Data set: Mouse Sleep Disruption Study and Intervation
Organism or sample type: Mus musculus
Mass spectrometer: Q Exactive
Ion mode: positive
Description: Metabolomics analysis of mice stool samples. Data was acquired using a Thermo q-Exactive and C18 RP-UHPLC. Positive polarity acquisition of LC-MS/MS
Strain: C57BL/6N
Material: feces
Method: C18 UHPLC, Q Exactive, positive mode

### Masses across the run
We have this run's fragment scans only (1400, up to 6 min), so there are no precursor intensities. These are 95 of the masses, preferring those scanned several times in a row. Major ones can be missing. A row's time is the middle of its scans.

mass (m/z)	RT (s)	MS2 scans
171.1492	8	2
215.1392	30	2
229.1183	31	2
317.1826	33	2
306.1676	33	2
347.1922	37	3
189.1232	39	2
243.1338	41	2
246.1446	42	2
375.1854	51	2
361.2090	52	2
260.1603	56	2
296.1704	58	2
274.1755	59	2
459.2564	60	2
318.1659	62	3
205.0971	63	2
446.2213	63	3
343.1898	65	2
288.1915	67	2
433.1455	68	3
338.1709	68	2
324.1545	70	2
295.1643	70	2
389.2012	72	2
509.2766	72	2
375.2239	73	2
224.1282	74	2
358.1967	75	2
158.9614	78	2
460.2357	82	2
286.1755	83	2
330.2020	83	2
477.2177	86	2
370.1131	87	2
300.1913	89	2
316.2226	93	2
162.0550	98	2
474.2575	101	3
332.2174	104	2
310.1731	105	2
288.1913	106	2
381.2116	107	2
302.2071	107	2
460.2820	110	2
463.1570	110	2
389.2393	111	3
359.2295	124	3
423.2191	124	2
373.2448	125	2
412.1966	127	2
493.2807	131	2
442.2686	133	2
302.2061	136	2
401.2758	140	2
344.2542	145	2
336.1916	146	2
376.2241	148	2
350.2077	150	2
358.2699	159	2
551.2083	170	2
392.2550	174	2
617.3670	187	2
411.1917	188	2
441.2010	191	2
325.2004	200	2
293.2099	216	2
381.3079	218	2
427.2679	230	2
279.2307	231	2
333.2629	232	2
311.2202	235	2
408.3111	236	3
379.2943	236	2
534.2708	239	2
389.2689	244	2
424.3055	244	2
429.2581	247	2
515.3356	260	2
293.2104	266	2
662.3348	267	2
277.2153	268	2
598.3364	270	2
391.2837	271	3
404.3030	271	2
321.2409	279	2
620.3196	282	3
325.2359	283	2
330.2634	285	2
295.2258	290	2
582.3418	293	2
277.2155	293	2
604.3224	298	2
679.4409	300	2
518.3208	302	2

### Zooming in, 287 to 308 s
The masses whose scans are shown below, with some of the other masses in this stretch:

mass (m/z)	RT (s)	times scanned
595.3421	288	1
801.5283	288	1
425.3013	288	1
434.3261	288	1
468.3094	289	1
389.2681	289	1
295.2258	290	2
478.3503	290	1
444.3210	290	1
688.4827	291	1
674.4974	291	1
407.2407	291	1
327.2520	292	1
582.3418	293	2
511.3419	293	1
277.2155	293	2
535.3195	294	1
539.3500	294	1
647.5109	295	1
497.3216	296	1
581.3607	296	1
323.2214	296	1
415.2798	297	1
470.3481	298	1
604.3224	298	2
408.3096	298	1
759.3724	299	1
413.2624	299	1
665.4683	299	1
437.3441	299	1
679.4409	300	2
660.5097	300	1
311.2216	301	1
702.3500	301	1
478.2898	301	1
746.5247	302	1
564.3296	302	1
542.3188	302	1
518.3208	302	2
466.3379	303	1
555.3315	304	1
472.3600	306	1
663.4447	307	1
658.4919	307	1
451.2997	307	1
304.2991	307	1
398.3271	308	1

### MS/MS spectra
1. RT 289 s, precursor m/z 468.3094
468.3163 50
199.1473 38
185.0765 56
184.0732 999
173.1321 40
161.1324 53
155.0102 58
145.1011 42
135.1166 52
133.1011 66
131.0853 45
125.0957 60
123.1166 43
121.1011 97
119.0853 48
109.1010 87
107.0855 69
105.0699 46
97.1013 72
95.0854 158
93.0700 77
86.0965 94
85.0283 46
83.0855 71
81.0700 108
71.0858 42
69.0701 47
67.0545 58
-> The ion is C22H47NO7P+. Estimated probability 0.91. Likely class: Glycerophospholipids. A better scan would help confirm this.
Peak assignments: m/z 67.0545 C5H7+; m/z 69.0701 C5H9+; m/z 71.0858 C5H11+; m/z 81.0700 C6H9+; m/z 83.0855 C6H11+; m/z 85.0283 C4H5O2+; m/z 86.0965 C5H12N+; m/z 93.0700 C7H9+; m/z 95.0854 C7H11+; m/z 97.1013 C7H13+; m/z 105.0699 C8H9+; m/z 107.0855 C8H11+; m/z 109.1010 C8H13+; m/z 119.0853 C9H11+; m/z 121.1011 C9H13+; m/z 123.1166 C9H15+; m/z 125.0957 C8H13O+; m/z 131.0853 C10H11+; m/z 133.1011 C10H13+; m/z 135.1166 C10H15+; m/z 145.1011 C11H13+; m/z 155.0102 C3H8O5P+; m/z 161.1324 C12H17+; m/z 184.0732 C5H15NO4P+

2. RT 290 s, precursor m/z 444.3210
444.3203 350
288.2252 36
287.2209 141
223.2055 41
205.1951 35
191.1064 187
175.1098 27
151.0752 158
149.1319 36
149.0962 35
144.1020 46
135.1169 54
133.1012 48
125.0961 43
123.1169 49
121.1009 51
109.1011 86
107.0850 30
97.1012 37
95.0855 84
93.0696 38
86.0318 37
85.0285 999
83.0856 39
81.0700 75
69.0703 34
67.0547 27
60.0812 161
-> Fragments with one fitting formula: 135.1169 C10H15+, 121.1009 C9H13+, 109.1011 C8H13+, 95.0855 C7H11+, 85.0285 C4H5O2+, 81.0700 C6H9+, 60.0812 C3H10N+. Formula candidates: C26H42N3O3+, score 0.28. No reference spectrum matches.

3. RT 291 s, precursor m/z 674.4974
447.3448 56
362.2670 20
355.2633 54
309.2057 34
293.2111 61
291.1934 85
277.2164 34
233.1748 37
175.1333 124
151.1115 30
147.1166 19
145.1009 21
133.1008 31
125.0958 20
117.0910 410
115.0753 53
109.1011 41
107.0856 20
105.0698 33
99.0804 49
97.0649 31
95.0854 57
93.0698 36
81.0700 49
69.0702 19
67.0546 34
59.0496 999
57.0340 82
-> Formula candidates: C40H68NO7+, score 0.53. If C40H68NO7+: fragments: 447.3448 C28H47O4+, 355.2633 C24H35O2+, 293.2111 C18H29O3+, 291.1934 C18H27O3+, 175.1333 C9H19O3+, 117.0910 C6H13O2+, 115.0753 C6H11O2+, 109.1011 C8H13+, 99.0804 C6H11O+, 95.0854 C7H11+, 81.0700 C6H9+, 59.0496 C3H7O+, 57.0340 C3H5O+. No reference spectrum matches.

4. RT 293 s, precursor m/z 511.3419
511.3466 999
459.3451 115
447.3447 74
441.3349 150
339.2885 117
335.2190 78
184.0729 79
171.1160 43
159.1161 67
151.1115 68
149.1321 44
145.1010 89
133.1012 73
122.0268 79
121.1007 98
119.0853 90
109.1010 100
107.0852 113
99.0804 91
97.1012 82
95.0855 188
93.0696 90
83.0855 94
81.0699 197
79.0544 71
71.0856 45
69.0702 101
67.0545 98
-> Fragments with one fitting formula: 159.1161 C12H15+, 149.1321 C11H17+, 145.1010 C11H13+, 133.1012 C10H13+, 121.1007 C9H13+, 119.0853 C9H11+, 109.1010 C8H13+, 107.0852 C8H11+, 97.1012 C7H13+, 95.0855 C7H11+, 93.0696 C7H9+, 83.0855 C6H11+, 81.0699 C6H9+, 79.0544 C6H7+, 71.0856 C5H11+, 69.0702 C5H9+, 67.0545 C5H7+. Formula: undetermined. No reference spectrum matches.

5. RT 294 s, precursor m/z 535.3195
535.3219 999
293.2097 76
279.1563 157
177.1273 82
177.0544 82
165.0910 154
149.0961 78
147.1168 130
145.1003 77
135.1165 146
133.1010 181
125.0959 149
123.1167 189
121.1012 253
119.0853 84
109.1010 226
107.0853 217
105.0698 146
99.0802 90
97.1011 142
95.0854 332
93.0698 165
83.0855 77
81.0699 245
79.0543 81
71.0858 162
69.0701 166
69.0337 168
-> Fragments with one fitting formula: 147.1168 C11H15+, 135.1165 C10H15+, 133.1010 C10H13+, 123.1167 C9H15+, 121.1012 C9H13+, 119.0853 C9H11+, 109.1010 C8H13+, 107.0853 C8H11+, 105.0698 C8H9+, 97.1011 C7H13+, 95.0854 C7H11+, 93.0698 C7H9+, 83.0855 C6H11+, 81.0699 C6H9+, 79.0543 C6H7+, 71.0858 C5H11+, 69.0701 C5H9+. Formula candidates: C37H43O3+, score 0.36. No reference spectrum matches.

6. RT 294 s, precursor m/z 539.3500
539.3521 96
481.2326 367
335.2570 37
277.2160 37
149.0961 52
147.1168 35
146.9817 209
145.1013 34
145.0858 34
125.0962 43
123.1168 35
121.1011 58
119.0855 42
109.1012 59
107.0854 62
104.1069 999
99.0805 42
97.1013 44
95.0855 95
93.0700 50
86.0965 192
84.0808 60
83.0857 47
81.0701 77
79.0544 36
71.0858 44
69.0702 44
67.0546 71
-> Fragments with one fitting formula: 121.1011 C9H13+, 109.1012 C8H13+, 107.0854 C8H11+, 104.1069 C5H14NO+, 95.0855 C7H11+, 86.0965 C5H12N+, 84.0808 C5H10N+, 81.0701 C6H9+, 67.0546 C5H7+. Formula: undetermined. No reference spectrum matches.

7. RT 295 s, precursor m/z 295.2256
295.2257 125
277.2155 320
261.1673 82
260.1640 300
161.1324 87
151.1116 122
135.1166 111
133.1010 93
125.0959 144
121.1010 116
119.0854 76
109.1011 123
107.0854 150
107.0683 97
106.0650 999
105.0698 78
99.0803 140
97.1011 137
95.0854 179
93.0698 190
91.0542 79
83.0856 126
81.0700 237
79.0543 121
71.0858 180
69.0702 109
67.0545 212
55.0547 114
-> The ion is C18H31O3+. Estimated probability 1.00.
Peak assignments: m/z 55.0547 C4H7+; m/z 67.0545 C5H7+; m/z 69.0702 C5H9+; m/z 71.0858 C5H11+; m/z 79.0543 C6H7+; m/z 81.0700 C6H9+; m/z 83.0856 C6H11+; m/z 91.0542 C7H7+; m/z 93.0698 C7H9+; m/z 95.0854 C7H11+; m/z 97.1011 C7H13+; m/z 99.0803 C6H11O+; m/z 105.0698 C8H9+; m/z 107.0854 C8H11+; m/z 109.1011 C8H13+; m/z 119.0854 C9H11+; m/z 121.1010 C9H13+; m/z 125.0959 C8H13O+; m/z 133.1010 C10H13+; m/z 135.1166 C10H15+; m/z 151.1116 C10H15O+; m/z 161.1324 C12H17+; m/z 277.2155 C18H29O2+ (loss of H2O); m/z 295.2257 C18H31O3+ (precursor)

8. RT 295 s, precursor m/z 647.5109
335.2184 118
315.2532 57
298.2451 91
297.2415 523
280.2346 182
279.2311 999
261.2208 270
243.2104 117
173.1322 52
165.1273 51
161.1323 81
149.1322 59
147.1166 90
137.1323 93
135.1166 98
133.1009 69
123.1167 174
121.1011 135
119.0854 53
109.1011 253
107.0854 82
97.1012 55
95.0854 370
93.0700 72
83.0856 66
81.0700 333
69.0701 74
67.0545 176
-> Best ion formula, uncertain: C36H71O9+. This ion alone may not settle the call. Estimated probability 0.70.
Peak assignments: m/z 67.0545 C5H7+; m/z 69.0701 C5H9+; m/z 81.0700 C6H9+; m/z 83.0856 C6H11+; m/z 93.0700 C7H9+; m/z 95.0854 C7H11+; m/z 97.1012 C7H13+; m/z 107.0854 C8H11+; m/z 109.1011 C8H13+; m/z 119.0854 C9H11+; m/z 121.1011 C9H13+; m/z 123.1167 C9H15+; m/z 133.1009 C10H13+; m/z 135.1166 C10H15+; m/z 137.1323 C10H17+; m/z 147.1166 C11H15+; m/z 149.1322 C11H17+; m/z 161.1323 C12H17+; m/z 165.1273 C11H17O+; m/z 173.1322 C13H17+; m/z 243.2104 C18H27+; m/z 261.2208 C18H29O+; m/z 279.2311 C18H31O2+; m/z 297.2415 C18H33O3+; m/z 315.2532 C18H35O4+

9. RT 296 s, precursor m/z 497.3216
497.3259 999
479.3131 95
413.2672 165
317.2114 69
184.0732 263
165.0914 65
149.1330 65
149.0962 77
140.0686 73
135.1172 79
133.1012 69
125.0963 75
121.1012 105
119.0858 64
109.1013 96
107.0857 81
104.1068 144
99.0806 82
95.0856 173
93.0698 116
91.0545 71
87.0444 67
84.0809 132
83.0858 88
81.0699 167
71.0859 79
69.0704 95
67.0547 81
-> Mass differences fit H2O to 479.3131. Fragments with one fitting formula: 149.1330 C11H17+, 135.1172 C10H15+, 133.1012 C10H13+, 121.1012 C9H13+, 119.0858 C9H11+, 109.1013 C8H13+, 107.0857 C8H11+, 104.1068 C5H14NO+, 95.0856 C7H11+, 93.0698 C7H9+, 91.0545 C7H7+, 87.0444 C4H7O2+, 84.0809 C5H10N+, 83.0858 C6H11+, 81.0699 C6H9+, 71.0859 C5H11+, 69.0704 C5H9+, 67.0547 C5H7+. Formula: undetermined. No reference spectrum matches.

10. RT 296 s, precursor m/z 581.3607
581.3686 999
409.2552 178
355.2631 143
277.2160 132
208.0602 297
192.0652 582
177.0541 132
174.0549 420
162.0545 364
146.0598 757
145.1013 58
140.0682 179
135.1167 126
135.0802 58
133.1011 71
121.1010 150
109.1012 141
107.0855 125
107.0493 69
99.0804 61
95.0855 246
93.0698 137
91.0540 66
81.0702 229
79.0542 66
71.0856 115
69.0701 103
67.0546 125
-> Fragments with one fitting formula: 145.1013 C11H13+, 135.1167 C10H15+, 133.1011 C10H13+, 121.1010 C9H13+, 109.1012 C8H13+, 107.0855 C8H11+, 95.0855 C7H11+, 93.0698 C7H9+, 91.0540 C7H7+, 81.0702 C6H9+, 79.0542 C6H7+, 71.0856 C5H11+, 69.0701 C5H9+, 67.0546 C5H7+. Formula: undetermined. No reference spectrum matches.

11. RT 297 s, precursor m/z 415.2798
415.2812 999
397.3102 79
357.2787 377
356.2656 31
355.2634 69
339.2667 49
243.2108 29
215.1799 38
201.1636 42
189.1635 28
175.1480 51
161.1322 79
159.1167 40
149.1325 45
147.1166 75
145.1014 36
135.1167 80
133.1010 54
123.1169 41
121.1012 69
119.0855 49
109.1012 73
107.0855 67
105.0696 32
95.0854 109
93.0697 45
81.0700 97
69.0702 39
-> Likely ChenoDeoxyCholic acid, CC(CCC(=O)O)C1CCC2C3C(O)CC4CC(O)CCC4(C)C3CCC12C or a close isomer (C24H40O4, [M+Na]+). Estimated probability 0.84. Likely class: Steroids and steroid derivatives.
Peak assignments: m/z 69.0702 C5H9+; m/z 81.0700 C6H9+; m/z 93.0697 C7H9+; m/z 95.0854 C7H11+; m/z 105.0696 C8H9+; m/z 107.0855 C8H11+; m/z 109.1012 C8H13+; m/z 119.0855 C9H11+; m/z 121.1012 C9H13+; m/z 123.1169 C9H15+; m/z 133.1010 C10H13+; m/z 135.1167 C10H15+; m/z 145.1014 C11H13+; m/z 147.1166 C11H15+; m/z 149.1325 C11H17+; m/z 159.1167 C12H15+; m/z 161.1322 C12H17+; m/z 175.1480 C13H19+; m/z 189.1635 C14H21+; m/z 201.1636 C15H21+; m/z 215.1799 C16H23+; m/z 243.2108 C18H27+; m/z 355.2634 C24H35O2+; m/z 415.2812 C24H40NaO4+ (precursor)

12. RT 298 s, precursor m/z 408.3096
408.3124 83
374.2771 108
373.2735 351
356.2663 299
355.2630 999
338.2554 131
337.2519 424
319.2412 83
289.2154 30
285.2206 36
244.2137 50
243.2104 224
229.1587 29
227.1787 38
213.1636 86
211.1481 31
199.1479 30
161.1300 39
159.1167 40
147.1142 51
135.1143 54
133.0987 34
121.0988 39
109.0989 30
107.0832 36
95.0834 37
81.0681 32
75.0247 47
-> [M+NH4]+ of C24H38O4; a weak lead is 7alpha-hydroxy-3-oxo-5beta-cholan-24-oate, CC(CCC(=O)O)C1CCC2C3C(O)CC4CC(=O)CCC4(C)C3CCC12C or something close to it. Estimated probability 0.67. Likely class: Steroids and steroid derivatives.
Structure candidates for C24H38O4 [M+NH4]+, most likely first: 7alpha-hydroxy-3-oxo-5beta-cholan-24-oate, CC(CCC(=O)O)C1CCC2C3C(O)CC4CC(=O)CCC4(C)C3CCC12C (40%); 12alpha-hydroxy-3-oxo-5beta-cholan-24-oate, CC(CCC(=O)O)C1CCC2C3CCC4CC(=O)CCC4(C)C3CC(O)C12C (24%); 3beta-Hydroxy-11-oxo-5beta-cholan-24-oic Acid, CC(CCC(=O)O)C1CCC2C3CCC4CC(O)CCC4(C)C3C(=O)CC12C (6%); CC(CCC(=O)O)C1CCC2C3CC(=O)C4CC(O)CCC4(C)C3CCC12C (5%); none of these (25%)
Peak assignments: m/z 213.1636 C16H21+; m/z 243.2104 C18H27+; m/z 319.2412 C24H31+; m/z 337.2519 C24H33O+; m/z 355.2630 C24H35O2+ (loss of 2 H2O + NH3); m/z 373.2735 C24H37O3+ (loss of H2O + NH3); m/z 408.3124 C24H42NO4+ (precursor)

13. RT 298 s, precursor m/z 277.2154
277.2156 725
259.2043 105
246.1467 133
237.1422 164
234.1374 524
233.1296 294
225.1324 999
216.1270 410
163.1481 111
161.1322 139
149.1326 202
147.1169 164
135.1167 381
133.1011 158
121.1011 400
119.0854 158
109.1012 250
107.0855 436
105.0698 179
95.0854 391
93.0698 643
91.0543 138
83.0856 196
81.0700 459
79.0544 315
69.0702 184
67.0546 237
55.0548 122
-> The ion is C18H29O2+. Estimated probability 1.00.
Peak assignments: m/z 55.0548 C4H7+; m/z 67.0546 C5H7+; m/z 69.0702 C5H9+; m/z 79.0544 C6H7+; m/z 81.0700 C6H9+; m/z 83.0856 C6H11+; m/z 91.0543 C7H7+; m/z 93.0698 C7H9+; m/z 95.0854 C7H11+; m/z 105.0698 C8H9+; m/z 107.0855 C8H11+; m/z 109.1012 C8H13+; m/z 119.0854 C9H11+; m/z 121.1011 C9H13+; m/z 133.1011 C10H13+; m/z 135.1167 C10H15+; m/z 147.1169 C11H15+; m/z 149.1326 C11H17+; m/z 161.1322 C12H17+; m/z 163.1481 C12H19+; m/z 259.2043 C18H27O+ (loss of H2O); m/z 277.2156 C18H29O2+ (precursor)

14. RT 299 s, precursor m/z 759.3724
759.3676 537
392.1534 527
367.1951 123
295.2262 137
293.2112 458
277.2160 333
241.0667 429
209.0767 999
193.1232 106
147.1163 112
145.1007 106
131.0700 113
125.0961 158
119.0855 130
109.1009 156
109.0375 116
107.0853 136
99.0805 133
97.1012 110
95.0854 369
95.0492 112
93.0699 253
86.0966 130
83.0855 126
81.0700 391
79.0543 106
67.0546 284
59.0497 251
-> Fragments with one fitting formula: 147.1163 C11H15+, 145.1007 C11H13+, 119.0855 C9H11+, 109.1009 C8H13+, 107.0853 C8H11+, 97.1012 C7H13+, 95.0854 C7H11+, 93.0699 C7H9+, 86.0966 C5H12N+, 83.0855 C6H11+, 81.0700 C6H9+, 79.0543 C6H7+, 67.0546 C5H7+, 59.0497 C3H7O+. Formula: undetermined. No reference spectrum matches.

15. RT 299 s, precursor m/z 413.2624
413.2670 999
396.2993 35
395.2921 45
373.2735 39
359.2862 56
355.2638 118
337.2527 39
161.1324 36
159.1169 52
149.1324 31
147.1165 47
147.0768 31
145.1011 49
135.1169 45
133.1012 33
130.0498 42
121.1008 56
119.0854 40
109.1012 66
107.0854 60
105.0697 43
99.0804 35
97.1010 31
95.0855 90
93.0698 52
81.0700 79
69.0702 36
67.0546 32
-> Appears at about the same time as scan 12, and together they fit one molecule, C24H38O4, as [M+NH4]+ there and [M+Na]+ here. So this ion is probably C24H38NaO4+.
Structure candidates for C24H38O4 [M+Na]+, most likely first: CC(CCC(=O)O)C1CCC2C3CC(=O)C4CC(O)CCC4(C)C3CCC12C (6%); 3alpha,7beta-Dihydroxy-5beta-chol-22-en-24-oic Acid, CC(C=CC(=O)O)C1CCC2C3C(O)CC4CC(O)CCC4(C)C3CCC12C (4%); none of these (90%)
Peak assignments: m/z 67.0546 C5H7+; m/z 69.0702 C5H9+; m/z 81.0700 C6H9+; m/z 93.0698 C7H9+; m/z 95.0855 C7H11+; m/z 97.1010 C7H13+; m/z 99.0804 C6H11O+; m/z 105.0697 C8H9+; m/z 107.0854 C8H11+; m/z 109.1012 C8H13+; m/z 119.0854 C9H11+; m/z 121.1008 C9H13+; m/z 133.1012 C10H13+; m/z 135.1169 C10H15+; m/z 145.1011 C11H13+; m/z 147.0768 C8H12NaO+; m/z 147.1165 C11H15+; m/z 149.1324 C11H17+; m/z 159.1169 C12H15+; m/z 161.1324 C12H17+; m/z 337.2527 C24H33O+; m/z 355.2638 C24H35O2+; m/z 413.2670 C24H38NaO4+ (precursor)

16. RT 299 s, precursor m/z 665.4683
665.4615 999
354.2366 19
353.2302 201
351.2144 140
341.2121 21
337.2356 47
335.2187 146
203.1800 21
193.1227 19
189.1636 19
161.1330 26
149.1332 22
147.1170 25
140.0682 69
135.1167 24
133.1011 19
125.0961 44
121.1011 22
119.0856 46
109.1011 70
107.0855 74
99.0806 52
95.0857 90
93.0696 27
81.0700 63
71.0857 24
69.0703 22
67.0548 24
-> Fragments with one fitting formula: 161.1330 C12H17+, 149.1332 C11H17+, 147.1170 C11H15+, 135.1167 C10H15+, 133.1011 C10H13+, 121.1011 C9H13+, 119.0856 C9H11+, 109.1011 C8H13+, 107.0855 C8H11+, 95.0857 C7H11+, 93.0696 C7H9+, 81.0700 C6H9+, 71.0857 C5H11+, 69.0703 C5H9+, 67.0548 C5H7+. Formula: undetermined. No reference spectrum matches.

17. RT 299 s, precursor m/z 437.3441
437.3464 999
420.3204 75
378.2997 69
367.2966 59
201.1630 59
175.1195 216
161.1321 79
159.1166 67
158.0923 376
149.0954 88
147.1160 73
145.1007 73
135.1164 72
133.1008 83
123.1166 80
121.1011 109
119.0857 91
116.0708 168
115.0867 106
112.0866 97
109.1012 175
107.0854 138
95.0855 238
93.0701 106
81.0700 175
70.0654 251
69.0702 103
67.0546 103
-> Probably FA 18:2 amide of arginine, C24H44N4O3, as [M+H]+. Estimated probability 0.81.
Peak assignments: m/z 67.0546 C5H7+; m/z 69.0702 C5H9+; m/z 70.0654 C4H8N+; m/z 81.0700 C6H9+; m/z 93.0701 C7H9+; m/z 95.0855 C7H11+; m/z 107.0854 C8H11+; m/z 109.1012 C8H13+; m/z 112.0866 C5H10N3+; m/z 115.0867 C5H11N2O+; m/z 116.0708 C5H10NO2+; m/z 119.0857 C9H11+; m/z 121.1011 C9H13+; m/z 123.1166 C9H15+; m/z 133.1008 C10H13+; m/z 135.1164 C10H15+; m/z 145.1007 C11H13+; m/z 147.1160 C11H15+; m/z 149.0954 C10H13O+; m/z 158.0923 C6H12N3O2+; m/z 159.1166 C12H15+; m/z 161.1321 C12H17+; m/z 175.1195 C6H15N4O2+; m/z 201.1630 C15H21+; m/z 367.2966 C21H39N2O3+ (loss of C3H6N2); m/z 378.2997 C23H40NO3+ (loss of CH5N3); m/z 420.3204 C24H42N3O3+ (loss of NH3); m/z 437.3464 C24H45N4O3+ (precursor)

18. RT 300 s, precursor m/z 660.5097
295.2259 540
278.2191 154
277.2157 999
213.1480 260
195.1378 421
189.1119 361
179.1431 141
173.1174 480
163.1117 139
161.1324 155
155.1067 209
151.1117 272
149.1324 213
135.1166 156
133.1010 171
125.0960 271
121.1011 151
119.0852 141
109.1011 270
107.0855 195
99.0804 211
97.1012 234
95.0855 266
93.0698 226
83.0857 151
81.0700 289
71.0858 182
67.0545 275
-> Fragments with one fitting formula: 161.1324 C12H17+, 149.1324 C11H17+, 135.1166 C10H15+, 133.1010 C10H13+, 121.1011 C9H13+, 119.0852 C9H11+, 109.1011 C8H13+, 107.0855 C8H11+, 97.1012 C7H13+, 95.0855 C7H11+, 93.0698 C7H9+, 83.0857 C6H11+, 81.0700 C6H9+, 71.0858 C5H11+, 67.0545 C5H7+. Formula candidates: C40H71NO4P+, score 0.15. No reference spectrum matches.

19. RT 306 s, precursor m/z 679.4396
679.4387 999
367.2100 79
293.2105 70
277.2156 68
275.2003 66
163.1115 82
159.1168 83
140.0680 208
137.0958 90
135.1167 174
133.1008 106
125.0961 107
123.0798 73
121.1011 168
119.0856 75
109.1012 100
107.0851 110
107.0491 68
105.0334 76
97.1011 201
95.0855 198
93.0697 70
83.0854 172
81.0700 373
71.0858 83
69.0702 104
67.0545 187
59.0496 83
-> Fragments with one fitting formula: 159.1168 C12H15+, 135.1167 C10H15+, 133.1008 C10H13+, 121.1011 C9H13+, 119.0856 C9H11+, 109.1012 C8H13+, 107.0851 C8H11+, 97.1011 C7H13+, 95.0855 C7H11+, 93.0697 C7H9+, 83.0854 C6H11+, 81.0700 C6H9+, 71.0858 C5H11+, 69.0702 C5H9+, 67.0545 C5H7+, 59.0496 C3H7O+. Formula: undetermined. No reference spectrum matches.

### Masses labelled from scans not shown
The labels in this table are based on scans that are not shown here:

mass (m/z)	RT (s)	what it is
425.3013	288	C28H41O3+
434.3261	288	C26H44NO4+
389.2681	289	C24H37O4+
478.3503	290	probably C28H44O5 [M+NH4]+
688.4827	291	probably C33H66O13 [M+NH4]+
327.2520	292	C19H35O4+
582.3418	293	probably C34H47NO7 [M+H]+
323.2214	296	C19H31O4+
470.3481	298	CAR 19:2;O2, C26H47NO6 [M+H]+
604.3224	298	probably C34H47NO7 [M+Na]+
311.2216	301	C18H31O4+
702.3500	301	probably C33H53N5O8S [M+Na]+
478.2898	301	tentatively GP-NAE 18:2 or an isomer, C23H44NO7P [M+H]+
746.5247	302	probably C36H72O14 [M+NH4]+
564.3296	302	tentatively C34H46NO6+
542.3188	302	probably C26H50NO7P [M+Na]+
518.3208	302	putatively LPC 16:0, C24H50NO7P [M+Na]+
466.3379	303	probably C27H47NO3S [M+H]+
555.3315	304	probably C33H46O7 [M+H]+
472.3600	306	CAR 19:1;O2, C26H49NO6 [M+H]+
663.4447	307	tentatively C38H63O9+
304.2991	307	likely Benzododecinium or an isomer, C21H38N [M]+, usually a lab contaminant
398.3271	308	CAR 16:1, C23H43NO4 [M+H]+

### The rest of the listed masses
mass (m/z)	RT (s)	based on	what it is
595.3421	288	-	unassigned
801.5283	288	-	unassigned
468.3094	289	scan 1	probably C22H47NO7P+
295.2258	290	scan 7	C18H31O3+
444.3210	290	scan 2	unassigned
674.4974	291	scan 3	unassigned
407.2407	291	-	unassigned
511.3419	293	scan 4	unassigned
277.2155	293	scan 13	C18H29O2+
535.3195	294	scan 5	unassigned
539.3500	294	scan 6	unassigned
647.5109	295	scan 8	tentatively C36H71O9+
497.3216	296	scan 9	unassigned
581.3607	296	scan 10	unassigned
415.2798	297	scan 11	likely ChenoDeoxyCholic acid or an isomer, C24H40O4 [M+Na]+
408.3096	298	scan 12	tentatively 7alpha-hydroxy-3-oxo-5beta-cholan-24-oate or an isomer, C24H38O4 [M+NH4]+
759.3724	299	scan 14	unassigned
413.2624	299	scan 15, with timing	probably [M+Na]+ of the molecule that gives 408.3096 (tentatively 7alpha-hydroxy-3-oxo-5beta-cholan-24-oate or an isomer)
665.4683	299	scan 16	unassigned
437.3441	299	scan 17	likely FA 18:2 amide of arginine, C24H44N4O3 [M+H]+
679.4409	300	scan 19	unassigned
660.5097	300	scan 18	unassigned
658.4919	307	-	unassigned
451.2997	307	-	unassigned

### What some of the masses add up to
- At 298 s, 2 masses probably come from one molecule, tentatively 7alpha-hydroxy-3-oxo-5beta-cholan-24-oate or an isomer (C24H38O4): 408.3096 [M+NH4]+ and 413.2624 [M+Na]+.